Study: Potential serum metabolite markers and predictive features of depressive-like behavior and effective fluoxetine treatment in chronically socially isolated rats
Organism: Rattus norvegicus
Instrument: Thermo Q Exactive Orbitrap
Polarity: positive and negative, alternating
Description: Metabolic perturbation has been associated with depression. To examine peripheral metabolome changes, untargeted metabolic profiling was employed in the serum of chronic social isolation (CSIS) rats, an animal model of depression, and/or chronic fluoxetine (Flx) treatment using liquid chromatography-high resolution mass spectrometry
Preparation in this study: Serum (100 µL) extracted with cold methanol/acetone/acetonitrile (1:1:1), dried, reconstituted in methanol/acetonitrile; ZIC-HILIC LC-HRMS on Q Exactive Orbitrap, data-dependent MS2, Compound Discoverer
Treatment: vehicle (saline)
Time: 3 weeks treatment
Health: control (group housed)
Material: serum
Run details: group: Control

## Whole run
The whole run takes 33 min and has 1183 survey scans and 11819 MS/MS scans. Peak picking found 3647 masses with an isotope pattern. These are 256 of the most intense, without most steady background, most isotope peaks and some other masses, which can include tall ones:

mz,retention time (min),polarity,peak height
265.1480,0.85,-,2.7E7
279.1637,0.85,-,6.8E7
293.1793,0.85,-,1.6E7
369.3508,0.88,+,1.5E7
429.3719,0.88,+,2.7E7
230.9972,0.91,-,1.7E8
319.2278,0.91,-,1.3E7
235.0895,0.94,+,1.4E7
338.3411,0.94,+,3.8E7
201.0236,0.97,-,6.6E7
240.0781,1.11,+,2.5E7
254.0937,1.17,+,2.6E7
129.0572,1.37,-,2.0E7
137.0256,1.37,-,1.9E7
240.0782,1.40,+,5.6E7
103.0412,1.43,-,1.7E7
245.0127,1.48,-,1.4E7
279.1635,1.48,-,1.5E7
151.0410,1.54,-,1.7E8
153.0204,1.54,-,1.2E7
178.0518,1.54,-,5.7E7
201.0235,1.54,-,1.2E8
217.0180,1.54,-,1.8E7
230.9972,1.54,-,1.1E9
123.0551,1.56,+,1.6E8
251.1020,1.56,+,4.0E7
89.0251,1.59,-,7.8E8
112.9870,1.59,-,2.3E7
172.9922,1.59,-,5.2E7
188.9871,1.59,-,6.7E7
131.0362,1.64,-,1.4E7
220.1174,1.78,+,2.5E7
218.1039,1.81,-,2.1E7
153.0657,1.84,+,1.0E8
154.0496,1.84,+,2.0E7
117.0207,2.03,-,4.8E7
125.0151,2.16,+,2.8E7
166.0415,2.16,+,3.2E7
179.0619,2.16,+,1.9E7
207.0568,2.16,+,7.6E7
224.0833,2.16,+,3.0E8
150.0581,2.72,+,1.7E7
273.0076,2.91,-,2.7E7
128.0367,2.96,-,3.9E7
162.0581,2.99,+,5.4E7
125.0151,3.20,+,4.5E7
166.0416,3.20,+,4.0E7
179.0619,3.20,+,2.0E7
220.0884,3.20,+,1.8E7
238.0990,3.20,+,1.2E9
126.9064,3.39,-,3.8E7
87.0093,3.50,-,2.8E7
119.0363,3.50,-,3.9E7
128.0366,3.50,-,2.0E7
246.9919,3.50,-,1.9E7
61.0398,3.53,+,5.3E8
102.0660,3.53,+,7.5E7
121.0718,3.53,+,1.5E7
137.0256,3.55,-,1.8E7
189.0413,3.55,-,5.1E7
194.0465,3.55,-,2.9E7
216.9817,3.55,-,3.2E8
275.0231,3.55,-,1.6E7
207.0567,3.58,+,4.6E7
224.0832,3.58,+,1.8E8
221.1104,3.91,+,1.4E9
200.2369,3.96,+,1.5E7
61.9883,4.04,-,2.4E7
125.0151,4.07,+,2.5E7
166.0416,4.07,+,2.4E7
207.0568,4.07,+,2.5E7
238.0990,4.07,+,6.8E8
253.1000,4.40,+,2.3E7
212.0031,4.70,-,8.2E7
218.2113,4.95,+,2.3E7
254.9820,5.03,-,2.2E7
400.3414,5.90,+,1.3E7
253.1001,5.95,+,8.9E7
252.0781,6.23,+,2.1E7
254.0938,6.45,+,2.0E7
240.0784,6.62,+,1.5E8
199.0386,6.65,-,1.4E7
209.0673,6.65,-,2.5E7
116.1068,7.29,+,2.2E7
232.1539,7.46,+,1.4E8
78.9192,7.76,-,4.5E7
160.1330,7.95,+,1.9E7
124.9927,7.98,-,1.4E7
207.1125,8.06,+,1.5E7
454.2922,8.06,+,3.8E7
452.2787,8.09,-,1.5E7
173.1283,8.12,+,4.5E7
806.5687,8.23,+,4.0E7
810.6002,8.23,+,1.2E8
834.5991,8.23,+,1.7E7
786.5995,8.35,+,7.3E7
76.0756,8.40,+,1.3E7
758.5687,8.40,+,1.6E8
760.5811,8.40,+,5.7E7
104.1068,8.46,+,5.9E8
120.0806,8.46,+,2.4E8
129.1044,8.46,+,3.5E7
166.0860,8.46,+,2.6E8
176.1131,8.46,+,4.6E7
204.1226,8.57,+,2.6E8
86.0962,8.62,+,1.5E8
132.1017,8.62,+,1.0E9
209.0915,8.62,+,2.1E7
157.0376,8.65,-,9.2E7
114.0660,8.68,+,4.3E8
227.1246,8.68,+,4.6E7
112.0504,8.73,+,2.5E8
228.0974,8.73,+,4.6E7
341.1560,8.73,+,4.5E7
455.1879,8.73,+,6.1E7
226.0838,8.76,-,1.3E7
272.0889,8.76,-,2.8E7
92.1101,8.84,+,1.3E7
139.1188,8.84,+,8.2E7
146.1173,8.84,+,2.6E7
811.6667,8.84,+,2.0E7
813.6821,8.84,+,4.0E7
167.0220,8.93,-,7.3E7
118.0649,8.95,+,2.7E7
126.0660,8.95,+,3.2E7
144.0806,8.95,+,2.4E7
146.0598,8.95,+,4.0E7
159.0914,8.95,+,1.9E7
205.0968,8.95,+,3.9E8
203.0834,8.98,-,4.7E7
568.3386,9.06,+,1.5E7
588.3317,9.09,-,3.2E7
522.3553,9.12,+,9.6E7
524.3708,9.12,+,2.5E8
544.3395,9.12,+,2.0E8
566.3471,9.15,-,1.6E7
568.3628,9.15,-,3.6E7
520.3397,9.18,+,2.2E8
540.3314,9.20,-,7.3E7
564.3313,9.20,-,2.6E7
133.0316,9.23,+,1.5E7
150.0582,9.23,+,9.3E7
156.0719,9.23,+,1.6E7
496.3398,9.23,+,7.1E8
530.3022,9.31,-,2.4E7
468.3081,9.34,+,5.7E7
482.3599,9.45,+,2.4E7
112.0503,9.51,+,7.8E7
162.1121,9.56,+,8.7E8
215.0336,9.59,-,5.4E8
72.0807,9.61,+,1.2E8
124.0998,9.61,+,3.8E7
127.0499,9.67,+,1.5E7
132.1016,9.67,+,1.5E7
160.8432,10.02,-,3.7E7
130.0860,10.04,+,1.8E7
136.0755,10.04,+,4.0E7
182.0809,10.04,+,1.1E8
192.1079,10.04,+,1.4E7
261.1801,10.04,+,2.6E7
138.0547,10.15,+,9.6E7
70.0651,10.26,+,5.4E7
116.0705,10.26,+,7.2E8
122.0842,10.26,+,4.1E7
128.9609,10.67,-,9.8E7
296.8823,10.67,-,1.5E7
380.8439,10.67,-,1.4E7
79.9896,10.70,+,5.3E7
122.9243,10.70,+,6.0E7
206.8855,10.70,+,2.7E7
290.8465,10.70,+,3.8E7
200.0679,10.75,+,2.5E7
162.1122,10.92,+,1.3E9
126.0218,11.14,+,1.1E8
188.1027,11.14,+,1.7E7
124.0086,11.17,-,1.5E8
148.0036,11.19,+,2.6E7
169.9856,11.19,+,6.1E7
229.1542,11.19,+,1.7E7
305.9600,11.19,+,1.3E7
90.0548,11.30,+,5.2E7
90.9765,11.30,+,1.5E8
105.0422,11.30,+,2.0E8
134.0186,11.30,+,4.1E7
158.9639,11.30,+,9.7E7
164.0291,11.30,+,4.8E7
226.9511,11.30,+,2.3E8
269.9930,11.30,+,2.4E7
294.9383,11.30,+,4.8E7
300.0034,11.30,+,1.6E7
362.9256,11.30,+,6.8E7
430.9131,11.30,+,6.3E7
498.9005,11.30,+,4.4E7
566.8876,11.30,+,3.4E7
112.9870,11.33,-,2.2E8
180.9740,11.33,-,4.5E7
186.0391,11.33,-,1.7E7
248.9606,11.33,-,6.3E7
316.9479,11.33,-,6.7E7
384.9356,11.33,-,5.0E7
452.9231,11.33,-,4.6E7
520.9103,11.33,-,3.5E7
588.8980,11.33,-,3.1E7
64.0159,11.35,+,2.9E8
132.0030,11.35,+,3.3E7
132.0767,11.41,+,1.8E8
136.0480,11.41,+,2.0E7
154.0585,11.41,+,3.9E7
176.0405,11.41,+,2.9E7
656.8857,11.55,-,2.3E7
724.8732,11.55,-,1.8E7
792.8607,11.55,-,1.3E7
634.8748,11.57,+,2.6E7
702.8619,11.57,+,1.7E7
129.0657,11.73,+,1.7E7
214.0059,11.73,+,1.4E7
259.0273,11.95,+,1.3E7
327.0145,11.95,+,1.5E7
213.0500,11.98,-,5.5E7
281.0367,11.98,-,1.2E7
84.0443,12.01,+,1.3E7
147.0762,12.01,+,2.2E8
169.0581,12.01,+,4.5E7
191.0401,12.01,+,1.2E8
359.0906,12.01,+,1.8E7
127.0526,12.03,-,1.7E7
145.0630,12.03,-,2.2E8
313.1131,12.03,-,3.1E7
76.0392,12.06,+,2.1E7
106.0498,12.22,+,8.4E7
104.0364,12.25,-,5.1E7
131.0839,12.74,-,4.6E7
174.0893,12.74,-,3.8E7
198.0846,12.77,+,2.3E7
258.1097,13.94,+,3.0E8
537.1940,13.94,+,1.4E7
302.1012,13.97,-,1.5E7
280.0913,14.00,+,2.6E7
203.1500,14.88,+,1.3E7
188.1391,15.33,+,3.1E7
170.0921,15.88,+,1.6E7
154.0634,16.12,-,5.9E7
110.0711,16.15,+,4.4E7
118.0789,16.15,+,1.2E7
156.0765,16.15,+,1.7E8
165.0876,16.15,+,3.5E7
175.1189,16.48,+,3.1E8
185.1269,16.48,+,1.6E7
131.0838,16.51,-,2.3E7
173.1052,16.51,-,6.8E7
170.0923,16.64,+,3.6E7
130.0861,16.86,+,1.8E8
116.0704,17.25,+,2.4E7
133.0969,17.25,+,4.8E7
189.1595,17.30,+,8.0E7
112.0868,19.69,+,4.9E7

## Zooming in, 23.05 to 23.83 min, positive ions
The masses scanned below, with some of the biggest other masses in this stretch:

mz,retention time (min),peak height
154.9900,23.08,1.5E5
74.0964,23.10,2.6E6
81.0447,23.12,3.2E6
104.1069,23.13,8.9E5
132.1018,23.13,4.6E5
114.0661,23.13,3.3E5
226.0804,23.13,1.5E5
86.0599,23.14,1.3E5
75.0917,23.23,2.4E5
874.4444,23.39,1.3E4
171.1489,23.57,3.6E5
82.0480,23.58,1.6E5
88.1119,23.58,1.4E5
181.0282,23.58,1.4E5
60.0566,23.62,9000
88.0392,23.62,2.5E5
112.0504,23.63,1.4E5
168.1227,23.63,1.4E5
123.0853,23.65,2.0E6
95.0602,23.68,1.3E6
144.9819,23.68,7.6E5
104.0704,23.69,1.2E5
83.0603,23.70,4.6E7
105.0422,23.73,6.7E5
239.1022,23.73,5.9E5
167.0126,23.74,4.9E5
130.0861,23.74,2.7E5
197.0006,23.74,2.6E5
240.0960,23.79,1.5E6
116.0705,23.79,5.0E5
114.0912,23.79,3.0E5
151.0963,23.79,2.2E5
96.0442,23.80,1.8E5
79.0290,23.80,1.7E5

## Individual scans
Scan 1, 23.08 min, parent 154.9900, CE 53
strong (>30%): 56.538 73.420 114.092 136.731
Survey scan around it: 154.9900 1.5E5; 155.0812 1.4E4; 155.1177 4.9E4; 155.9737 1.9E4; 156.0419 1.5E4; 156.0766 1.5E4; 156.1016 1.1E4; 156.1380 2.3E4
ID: Likely inorganic or metal-containing ion. This scan alone may not settle the call.

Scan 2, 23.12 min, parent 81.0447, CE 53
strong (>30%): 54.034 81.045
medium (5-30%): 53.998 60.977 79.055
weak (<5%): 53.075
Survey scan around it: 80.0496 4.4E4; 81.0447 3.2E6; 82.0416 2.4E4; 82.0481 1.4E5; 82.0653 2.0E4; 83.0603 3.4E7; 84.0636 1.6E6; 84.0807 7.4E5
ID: Composition C4H5N2+; not identified further. This scan alone may not settle the call.
Peak formulas, by exact mass:
  81.045 precursor
  54.034 C3H4N+ (HCN lost)
Chance of each structure for C4H4N2 [M+H]+:
  Pyrimidine, c1cncnc1 0.13
  Pyrazine, c1cnccn1 0.07
  not listed 0.80

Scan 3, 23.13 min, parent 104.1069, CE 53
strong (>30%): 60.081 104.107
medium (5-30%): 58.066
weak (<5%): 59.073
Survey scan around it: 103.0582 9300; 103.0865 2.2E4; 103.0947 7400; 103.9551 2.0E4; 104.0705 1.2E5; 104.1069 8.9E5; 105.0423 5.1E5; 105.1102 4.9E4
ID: [M]+ of C5H14NO; best candidate, uncertain: Choline, C[N+](C)(C)CCO. Class: Organonitrogen compounds.
Peak formulas, by exact mass:
  104.107 precursor
  60.081 C3H10N+ (C2H4O lost)
  58.066 C3H8N+ (C2H6O lost)
Chance of each structure for C5H14NO [M]+:
  Choline, C[N+](C)(C)CCO 0.67
  not listed 0.33

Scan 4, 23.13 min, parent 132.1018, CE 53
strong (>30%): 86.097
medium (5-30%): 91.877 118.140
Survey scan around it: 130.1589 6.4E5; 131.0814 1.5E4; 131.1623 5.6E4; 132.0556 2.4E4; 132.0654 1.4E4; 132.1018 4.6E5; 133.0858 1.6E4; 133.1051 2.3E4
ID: Likely formula C6H13NO2 ([M+H]+, ion C6H14NO2+). Class: Carboxylic acids and derivatives.
Peak formulas, by exact mass:
  86.097 C5H12N+ (CH2O2 lost)
Chance of each structure for C6H13NO2 [M+H]+:
  Isoleucine, CCC(C)C(N)C(=O)O 0.27
  Leucine, CC(C)CC(N)C(=O)O 0.06
  not listed 0.67

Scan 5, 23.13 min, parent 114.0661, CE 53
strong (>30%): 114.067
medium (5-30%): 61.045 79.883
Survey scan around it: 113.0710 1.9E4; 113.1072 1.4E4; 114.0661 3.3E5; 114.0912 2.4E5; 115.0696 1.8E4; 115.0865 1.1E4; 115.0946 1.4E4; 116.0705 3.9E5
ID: Ion formula probably C4H8N3O+. This scan alone may not settle the call.

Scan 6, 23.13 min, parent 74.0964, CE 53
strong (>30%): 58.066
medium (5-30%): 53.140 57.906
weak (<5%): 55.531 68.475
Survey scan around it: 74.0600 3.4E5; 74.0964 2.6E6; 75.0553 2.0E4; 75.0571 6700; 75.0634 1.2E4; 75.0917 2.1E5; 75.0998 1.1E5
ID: Composition C4H12N+; not identified further. Class: Organonitrogen compounds.
Peak formulas, by exact mass:
  58.066 C3H8N+ (CH4 lost)
Chance of each structure for C4H11N [M+H]+:
  Sec-Butylamine, CCC(C)N 0.14
  Diethylamine, CCNCC 0.10
  N-Isopropylmethylamine, CNC(C)C 0.08
  N-Butylamine, CCCCN 0.08
  N-methylpropylamine, CCCNC 0.07
  not listed 0.53

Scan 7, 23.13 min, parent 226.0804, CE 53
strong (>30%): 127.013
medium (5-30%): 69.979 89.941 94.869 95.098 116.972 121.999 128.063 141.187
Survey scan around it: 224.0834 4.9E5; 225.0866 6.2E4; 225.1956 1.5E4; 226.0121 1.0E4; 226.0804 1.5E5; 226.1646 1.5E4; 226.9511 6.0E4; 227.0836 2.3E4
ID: Ion formula probably C12H15ClNO+. What was isolated is the M+2 isotope of that ion.

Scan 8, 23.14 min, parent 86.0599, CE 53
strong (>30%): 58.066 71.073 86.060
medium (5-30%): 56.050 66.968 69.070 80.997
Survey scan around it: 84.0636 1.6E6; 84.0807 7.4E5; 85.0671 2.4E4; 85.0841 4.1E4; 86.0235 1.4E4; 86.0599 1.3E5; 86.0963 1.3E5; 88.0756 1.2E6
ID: Likely formula C4H7NO ([M+H]+, ion C4H8NO+). The spectrum may be mixed.

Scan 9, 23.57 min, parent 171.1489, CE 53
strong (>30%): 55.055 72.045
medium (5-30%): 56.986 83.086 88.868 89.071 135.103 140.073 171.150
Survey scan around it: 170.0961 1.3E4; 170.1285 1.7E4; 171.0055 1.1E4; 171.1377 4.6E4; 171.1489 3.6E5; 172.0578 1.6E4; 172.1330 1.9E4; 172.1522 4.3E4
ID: [M+H]+ of C9H18N2O; best candidate, uncertain: 3-Cyclohexyl-1,1-dimethylurea, CN(C)C(=O)NC1CCCCC1.
Peak formulas, by exact mass:
  171.150 precursor
  89.071 C3H9N2O+ (C6H10 lost)
  83.086 C6H11+ (C3H8N2O lost)
  72.045 C3H6NO+ (C6H13N lost)
  55.055 C4H7+
Chance of each structure for C9H18N2O [M+H]+:
  3-Cyclohexyl-1,1-dimethylurea, CN(C)C(=O)NC1CCCCC1 0.51
  not listed 0.49

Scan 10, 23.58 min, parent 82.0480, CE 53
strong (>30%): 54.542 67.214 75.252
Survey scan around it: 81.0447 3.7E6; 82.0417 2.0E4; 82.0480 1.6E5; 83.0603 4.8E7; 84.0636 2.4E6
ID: Composition C4H5N2+; not identified further. What was isolated is the M+1 isotope of that ion.

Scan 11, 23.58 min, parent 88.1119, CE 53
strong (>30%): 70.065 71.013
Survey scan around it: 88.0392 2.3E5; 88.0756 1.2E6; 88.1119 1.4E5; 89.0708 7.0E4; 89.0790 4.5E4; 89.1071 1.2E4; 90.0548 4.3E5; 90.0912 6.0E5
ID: Composition C5H14N+; not identified further. The spectrum may be mixed.

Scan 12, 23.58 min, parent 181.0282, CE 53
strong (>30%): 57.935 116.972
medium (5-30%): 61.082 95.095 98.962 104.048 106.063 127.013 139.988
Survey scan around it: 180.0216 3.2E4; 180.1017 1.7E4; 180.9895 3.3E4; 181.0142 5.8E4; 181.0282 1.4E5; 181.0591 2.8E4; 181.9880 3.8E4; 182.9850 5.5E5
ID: Likely inorganic or metal-containing ion.

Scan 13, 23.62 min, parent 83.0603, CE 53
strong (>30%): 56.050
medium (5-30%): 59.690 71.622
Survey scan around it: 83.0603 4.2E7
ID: Likely formula C4H6N2 ([M+H]+, ion C4H7N2+). This scan alone may not settle the call.
Peak formulas, by exact mass:
  56.050 C3H6N+ (HCN lost)
Chance of each structure for C4H6N2 [M+H]+:
  Fomepizole, Cc1cn[nH]c1 0.37
  1-Methylimidazole, Cn1ccnc1 0.11
  4-methylimidazole, Cc1cnc[nH]1 0.05
  not listed 0.47

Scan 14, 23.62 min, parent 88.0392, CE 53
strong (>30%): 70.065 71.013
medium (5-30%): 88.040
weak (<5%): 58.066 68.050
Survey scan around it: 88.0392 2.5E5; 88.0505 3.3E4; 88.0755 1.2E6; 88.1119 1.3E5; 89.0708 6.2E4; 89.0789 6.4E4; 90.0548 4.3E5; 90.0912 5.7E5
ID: Composition C3H6NO2+; not identified further. The spectrum may be mixed.

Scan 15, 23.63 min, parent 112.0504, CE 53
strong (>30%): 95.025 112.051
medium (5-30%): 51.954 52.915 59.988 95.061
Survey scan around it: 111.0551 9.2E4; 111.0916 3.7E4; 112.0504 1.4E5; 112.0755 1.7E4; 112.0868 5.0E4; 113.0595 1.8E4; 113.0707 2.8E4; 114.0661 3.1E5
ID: Likely formula C4H5N3O ([M+H]+, ion C4H6N3O+).

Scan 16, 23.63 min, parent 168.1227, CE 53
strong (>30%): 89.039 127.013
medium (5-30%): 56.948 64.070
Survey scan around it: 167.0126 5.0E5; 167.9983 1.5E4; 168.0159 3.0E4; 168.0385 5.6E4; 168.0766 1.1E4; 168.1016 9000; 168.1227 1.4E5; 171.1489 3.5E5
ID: Ion formula probably C6H18NO4+. Another ion of the same compound would help confirm this. Much of the strong signal is not assigned to this ion. The spectrum may be mixed.

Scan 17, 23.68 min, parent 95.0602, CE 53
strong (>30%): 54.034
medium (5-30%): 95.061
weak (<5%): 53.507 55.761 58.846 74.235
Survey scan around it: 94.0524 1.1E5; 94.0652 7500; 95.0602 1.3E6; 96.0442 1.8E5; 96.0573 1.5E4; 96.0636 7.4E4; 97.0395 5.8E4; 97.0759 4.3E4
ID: Composition C5H7N2+; not identified further. This scan alone may not settle the call.
Peak formulas, by exact mass:
  95.061 precursor
  54.034 C3H4N+ (C2H3N lost)

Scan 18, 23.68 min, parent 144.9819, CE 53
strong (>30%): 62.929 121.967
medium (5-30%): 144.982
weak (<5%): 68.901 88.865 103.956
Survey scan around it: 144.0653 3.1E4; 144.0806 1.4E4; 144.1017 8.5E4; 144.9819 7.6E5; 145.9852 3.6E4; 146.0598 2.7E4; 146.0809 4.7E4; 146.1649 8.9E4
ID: Likely inorganic or metal-containing ion.

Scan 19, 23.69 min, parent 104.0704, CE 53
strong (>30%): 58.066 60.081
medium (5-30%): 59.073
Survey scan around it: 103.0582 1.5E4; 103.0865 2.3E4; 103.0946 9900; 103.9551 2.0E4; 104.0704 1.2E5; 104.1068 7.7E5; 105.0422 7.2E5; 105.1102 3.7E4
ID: Likely formula C4H9NO2 ([M+H]+, ion C4H10NO2+). The spectrum may be mixed.
Peak formulas, by exact mass:
  60.081 C3H10N+ (CO2 lost)
  58.066 C3H8N+ (CH2O2 lost)

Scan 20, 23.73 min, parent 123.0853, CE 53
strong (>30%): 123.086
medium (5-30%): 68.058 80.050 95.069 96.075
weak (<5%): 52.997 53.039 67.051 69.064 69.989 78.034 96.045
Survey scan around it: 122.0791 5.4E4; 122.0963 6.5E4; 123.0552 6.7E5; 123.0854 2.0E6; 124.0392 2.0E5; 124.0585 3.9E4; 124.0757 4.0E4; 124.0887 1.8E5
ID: Neutral losses: HCN to 96.075. No formula scored well. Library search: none.

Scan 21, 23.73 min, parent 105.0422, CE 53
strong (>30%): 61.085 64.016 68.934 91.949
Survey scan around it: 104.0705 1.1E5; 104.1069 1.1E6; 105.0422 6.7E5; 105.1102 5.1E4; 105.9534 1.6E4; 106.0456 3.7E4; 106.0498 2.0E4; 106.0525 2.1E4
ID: Ion formula probably C4H6N2Na+.

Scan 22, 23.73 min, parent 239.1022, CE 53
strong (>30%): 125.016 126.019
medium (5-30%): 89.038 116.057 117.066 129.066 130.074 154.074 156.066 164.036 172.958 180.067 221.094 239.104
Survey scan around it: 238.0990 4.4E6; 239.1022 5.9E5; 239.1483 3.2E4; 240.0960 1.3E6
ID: Composition C13H17ClNO+; not identified further. What was isolated is the M+1 isotope of that ion.

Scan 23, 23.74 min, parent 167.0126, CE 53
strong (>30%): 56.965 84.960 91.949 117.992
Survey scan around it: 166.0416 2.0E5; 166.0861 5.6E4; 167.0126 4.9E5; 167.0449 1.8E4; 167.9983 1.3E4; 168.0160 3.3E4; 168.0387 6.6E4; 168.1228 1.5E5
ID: Likely inorganic or metal-containing ion.

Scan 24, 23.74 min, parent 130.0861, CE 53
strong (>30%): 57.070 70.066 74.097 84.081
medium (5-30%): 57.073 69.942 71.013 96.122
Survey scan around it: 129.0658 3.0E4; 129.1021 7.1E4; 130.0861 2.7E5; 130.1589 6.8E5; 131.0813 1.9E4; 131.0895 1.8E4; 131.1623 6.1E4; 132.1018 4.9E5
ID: Likely formula C6H11NO2 ([M+H]+, ion C6H12NO2+). The spectrum may be mixed.
Peak formulas, by exact mass:
  84.081 C5H10N+ (CH2O2 lost)
  74.097 C4H12N+ (C2O2 lost)
  71.013 C3H3O2+ (C3H9N lost)
  70.066 C4H8N+ (C2H4O2 lost)
  57.070 C4H9+ (C2H3NO2 lost)
Chance of each structure for C6H11NO2 [M+H]+:
  2-iminohexanoic acid, CCCCC(=N)C(=O)O 0.04
  2-imino-3-methylpentanoic acid, CCC(C)C(=N)C(=O)O 0.04
  Pipecolic acid, O=C(O)C1CCCCN1 0.03
  not listed 0.89

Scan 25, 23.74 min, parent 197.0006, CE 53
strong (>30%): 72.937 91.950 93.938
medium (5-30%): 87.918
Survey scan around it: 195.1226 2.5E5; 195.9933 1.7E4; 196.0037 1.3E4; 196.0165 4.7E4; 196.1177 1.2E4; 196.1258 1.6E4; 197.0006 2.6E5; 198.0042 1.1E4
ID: Likely inorganic or metal-containing ion.

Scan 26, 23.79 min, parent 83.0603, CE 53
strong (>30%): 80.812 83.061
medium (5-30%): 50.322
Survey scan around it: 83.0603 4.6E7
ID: Composition C4H7N2+; not identified further. This scan alone may not settle the call.

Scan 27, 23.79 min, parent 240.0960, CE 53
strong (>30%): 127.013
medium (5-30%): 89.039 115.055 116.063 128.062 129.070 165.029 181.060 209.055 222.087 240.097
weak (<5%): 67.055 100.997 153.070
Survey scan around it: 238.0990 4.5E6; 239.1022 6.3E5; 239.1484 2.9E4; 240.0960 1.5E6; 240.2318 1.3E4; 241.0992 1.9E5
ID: Composition C13H17ClNO+; not identified further. What was isolated is the M+2 isotope of that ion.

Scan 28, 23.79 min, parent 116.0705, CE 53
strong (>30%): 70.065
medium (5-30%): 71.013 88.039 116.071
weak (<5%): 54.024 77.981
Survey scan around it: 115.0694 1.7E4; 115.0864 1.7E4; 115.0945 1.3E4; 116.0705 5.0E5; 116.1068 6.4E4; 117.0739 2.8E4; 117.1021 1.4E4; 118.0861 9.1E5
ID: [M+H]+ of C5H9NO2; best candidate, uncertain: Proline, O=C(O)C1CCCN1. Class: Carboxylic acids and derivatives.
Peak formulas, by exact mass:
  116.071 precursor
  88.039 C3H6NO2+ (C2H4 lost)
  71.013 C3H3O2+ (C2H7N lost)
  70.065 C4H8N+ (CH2O2 lost)
Chance of each structure for C5H9NO2 [M+H]+:
  Proline, O=C(O)C1CCCN1 0.59
  not listed 0.41

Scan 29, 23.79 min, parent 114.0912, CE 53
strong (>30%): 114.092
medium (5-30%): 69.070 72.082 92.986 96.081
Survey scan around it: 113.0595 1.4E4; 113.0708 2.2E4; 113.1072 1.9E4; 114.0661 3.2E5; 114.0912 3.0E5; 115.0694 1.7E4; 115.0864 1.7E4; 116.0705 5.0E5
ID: Likely formula C6H11NO ([M+H]+, ion C6H12NO+). The spectrum may be mixed.
Peak formulas, by exact mass:
  114.092 precursor
  96.081 C6H10N+ (H2O lost)
  69.070 C5H9+ (CH3NO lost)
Chance of each structure:
  Caprolactam, OC1=NCCCCC1 as [M+H]+ 0.27
  Aminocaproic acid, NCCCCCC(=O)O as [M+H-H2O]+ 0.06
  3-methylpyrrolidine-3-carbaldehyde, CC1(C=O)CCNC1 as [M+H]+ 0.05
  not listed 0.62

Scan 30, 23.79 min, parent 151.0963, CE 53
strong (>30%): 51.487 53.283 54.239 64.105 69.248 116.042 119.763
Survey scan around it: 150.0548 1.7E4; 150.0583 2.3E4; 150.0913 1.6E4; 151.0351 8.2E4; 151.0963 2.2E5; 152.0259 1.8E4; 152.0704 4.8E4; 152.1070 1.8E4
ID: Ion formula probably C6H15O4+. This scan alone may not settle the call. Much of the strong signal is not assigned to this ion.

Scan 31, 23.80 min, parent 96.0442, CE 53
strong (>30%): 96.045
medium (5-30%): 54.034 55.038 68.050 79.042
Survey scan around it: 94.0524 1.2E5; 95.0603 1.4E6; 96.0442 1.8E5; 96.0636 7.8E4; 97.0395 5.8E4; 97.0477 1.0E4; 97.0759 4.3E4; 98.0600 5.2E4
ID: Likely formula C5H5NO ([M+H]+, ion C5H6NO+).
Peak formulas, by exact mass:
  96.045 precursor
  79.042 C5H5N+•
  68.050 C4H6N+ (CO lost)
  54.034 C3H4N+ (C2H2O lost)
Chance of each structure for C5H5NO [M+H]+:
  Pyridine-N-oxide, [O-][n+]1ccccc1 0.33
  N-cyclopenta-2,4-dien-1-ylidenehydroxylamine, ON=C1C=CC=C1 0.10
  not listed 0.57

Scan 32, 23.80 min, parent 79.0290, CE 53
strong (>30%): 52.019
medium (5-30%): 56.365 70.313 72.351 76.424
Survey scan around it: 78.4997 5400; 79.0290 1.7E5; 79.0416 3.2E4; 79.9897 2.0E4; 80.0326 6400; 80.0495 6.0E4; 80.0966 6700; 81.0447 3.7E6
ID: Likely formula C4H2N2 ([M+H]+, ion C4H3N2+). This scan alone may not settle the call.
Peak formulas, by exact mass:
  52.019 C3H2N+ (HCN lost)

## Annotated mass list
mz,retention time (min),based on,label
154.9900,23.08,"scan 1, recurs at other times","probably an inorganic or metal-containing ion (perhaps background, or a peak's tail)"
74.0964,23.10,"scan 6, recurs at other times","C4H12N+ (perhaps background, or a peak's tail)"
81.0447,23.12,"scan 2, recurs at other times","probably C4H5N2+ (perhaps background, or a peak's tail)"
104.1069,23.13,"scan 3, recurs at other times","tentatively Choline, C5H14NO [M]+ (perhaps background, or a peak's tail)"
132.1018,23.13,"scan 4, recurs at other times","probably C6H13NO2 [M+H]+ (perhaps background, or a peak's tail)"
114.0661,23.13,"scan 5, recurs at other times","tentatively C4H8N3O+ (perhaps background, or a peak's tail)"
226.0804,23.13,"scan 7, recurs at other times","perhaps an isotope peak of C12H15ClNO+ (perhaps background, or a peak's tail)"
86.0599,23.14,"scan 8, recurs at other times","probably C4H7NO [M+H]+ (the spectrum may be mixed) (perhaps background, or a peak's tail)"
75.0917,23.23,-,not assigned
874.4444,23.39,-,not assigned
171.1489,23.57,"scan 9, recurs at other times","tentatively 3-Cyclohexyl-1,1-dimethylurea, C9H18N2O [M+H]+ (perhaps background, or a peak's tail)"
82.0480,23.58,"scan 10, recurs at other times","perhaps an isotope peak of C4H5N2+ (perhaps background, or a peak's tail)"
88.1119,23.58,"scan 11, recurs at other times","probably C5H14N+ (the spectrum may be mixed) (perhaps background, or a peak's tail)"
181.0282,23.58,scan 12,probably an inorganic or metal-containing ion
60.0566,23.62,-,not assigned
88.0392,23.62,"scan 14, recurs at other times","probably C3H6NO2+ (the spectrum may be mixed) (perhaps background, or a peak's tail)"
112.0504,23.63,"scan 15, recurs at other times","probably C4H5N3O [M+H]+ (perhaps background, or a peak's tail)"
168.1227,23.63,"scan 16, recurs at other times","tentatively C6H18NO4+ (the spectrum may be mixed) (perhaps background, or a peak's tail)"
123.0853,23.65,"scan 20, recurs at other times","not assigned (perhaps background, or a peak's tail)"
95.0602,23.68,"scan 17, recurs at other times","probably C5H7N2+ (perhaps background, or a peak's tail)"
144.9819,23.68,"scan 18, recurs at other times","probably an inorganic or metal-containing ion (perhaps background, or a peak's tail)"
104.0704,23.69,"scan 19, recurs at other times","probably C4H9NO2 [M+H]+ (the spectrum may be mixed) (perhaps background, or a peak's tail)"
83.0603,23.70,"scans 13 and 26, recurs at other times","probably C4H6N2 [M+H]+ (perhaps background, or a peak's tail)"
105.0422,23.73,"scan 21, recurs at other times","tentatively C4H6N2Na+ (perhaps background, or a peak's tail)"
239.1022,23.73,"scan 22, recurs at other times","perhaps an isotope peak of C13H17ClNO+ (perhaps background, or a peak's tail)"
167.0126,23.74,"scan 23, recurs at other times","probably an inorganic or metal-containing ion (perhaps background, or a peak's tail)"
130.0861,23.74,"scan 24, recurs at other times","probably C6H11NO2 [M+H]+ (the spectrum may be mixed) (perhaps background, or a peak's tail)"
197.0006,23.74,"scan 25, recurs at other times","probably an inorganic or metal-containing ion (perhaps background, or a peak's tail)"
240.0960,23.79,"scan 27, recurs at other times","perhaps an isotope peak of C13H17ClNO+ (perhaps background, or a peak's tail)"
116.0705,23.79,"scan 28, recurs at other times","tentatively Proline, C5H9NO2 [M+H]+ (perhaps background, or a peak's tail)"
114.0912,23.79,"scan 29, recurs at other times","probably C6H11NO [M+H]+ (the spectrum may be mixed) (perhaps background, or a peak's tail)"
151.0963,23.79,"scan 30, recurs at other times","tentatively C6H15O4+ (the spectrum may be mixed) (perhaps background, or a peak's tail)"
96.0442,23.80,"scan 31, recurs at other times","probably C5H5NO [M+H]+ (perhaps background, or a peak's tail)"
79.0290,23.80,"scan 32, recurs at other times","probably C4H2N2 [M+H]+ (perhaps background, or a peak's tail)"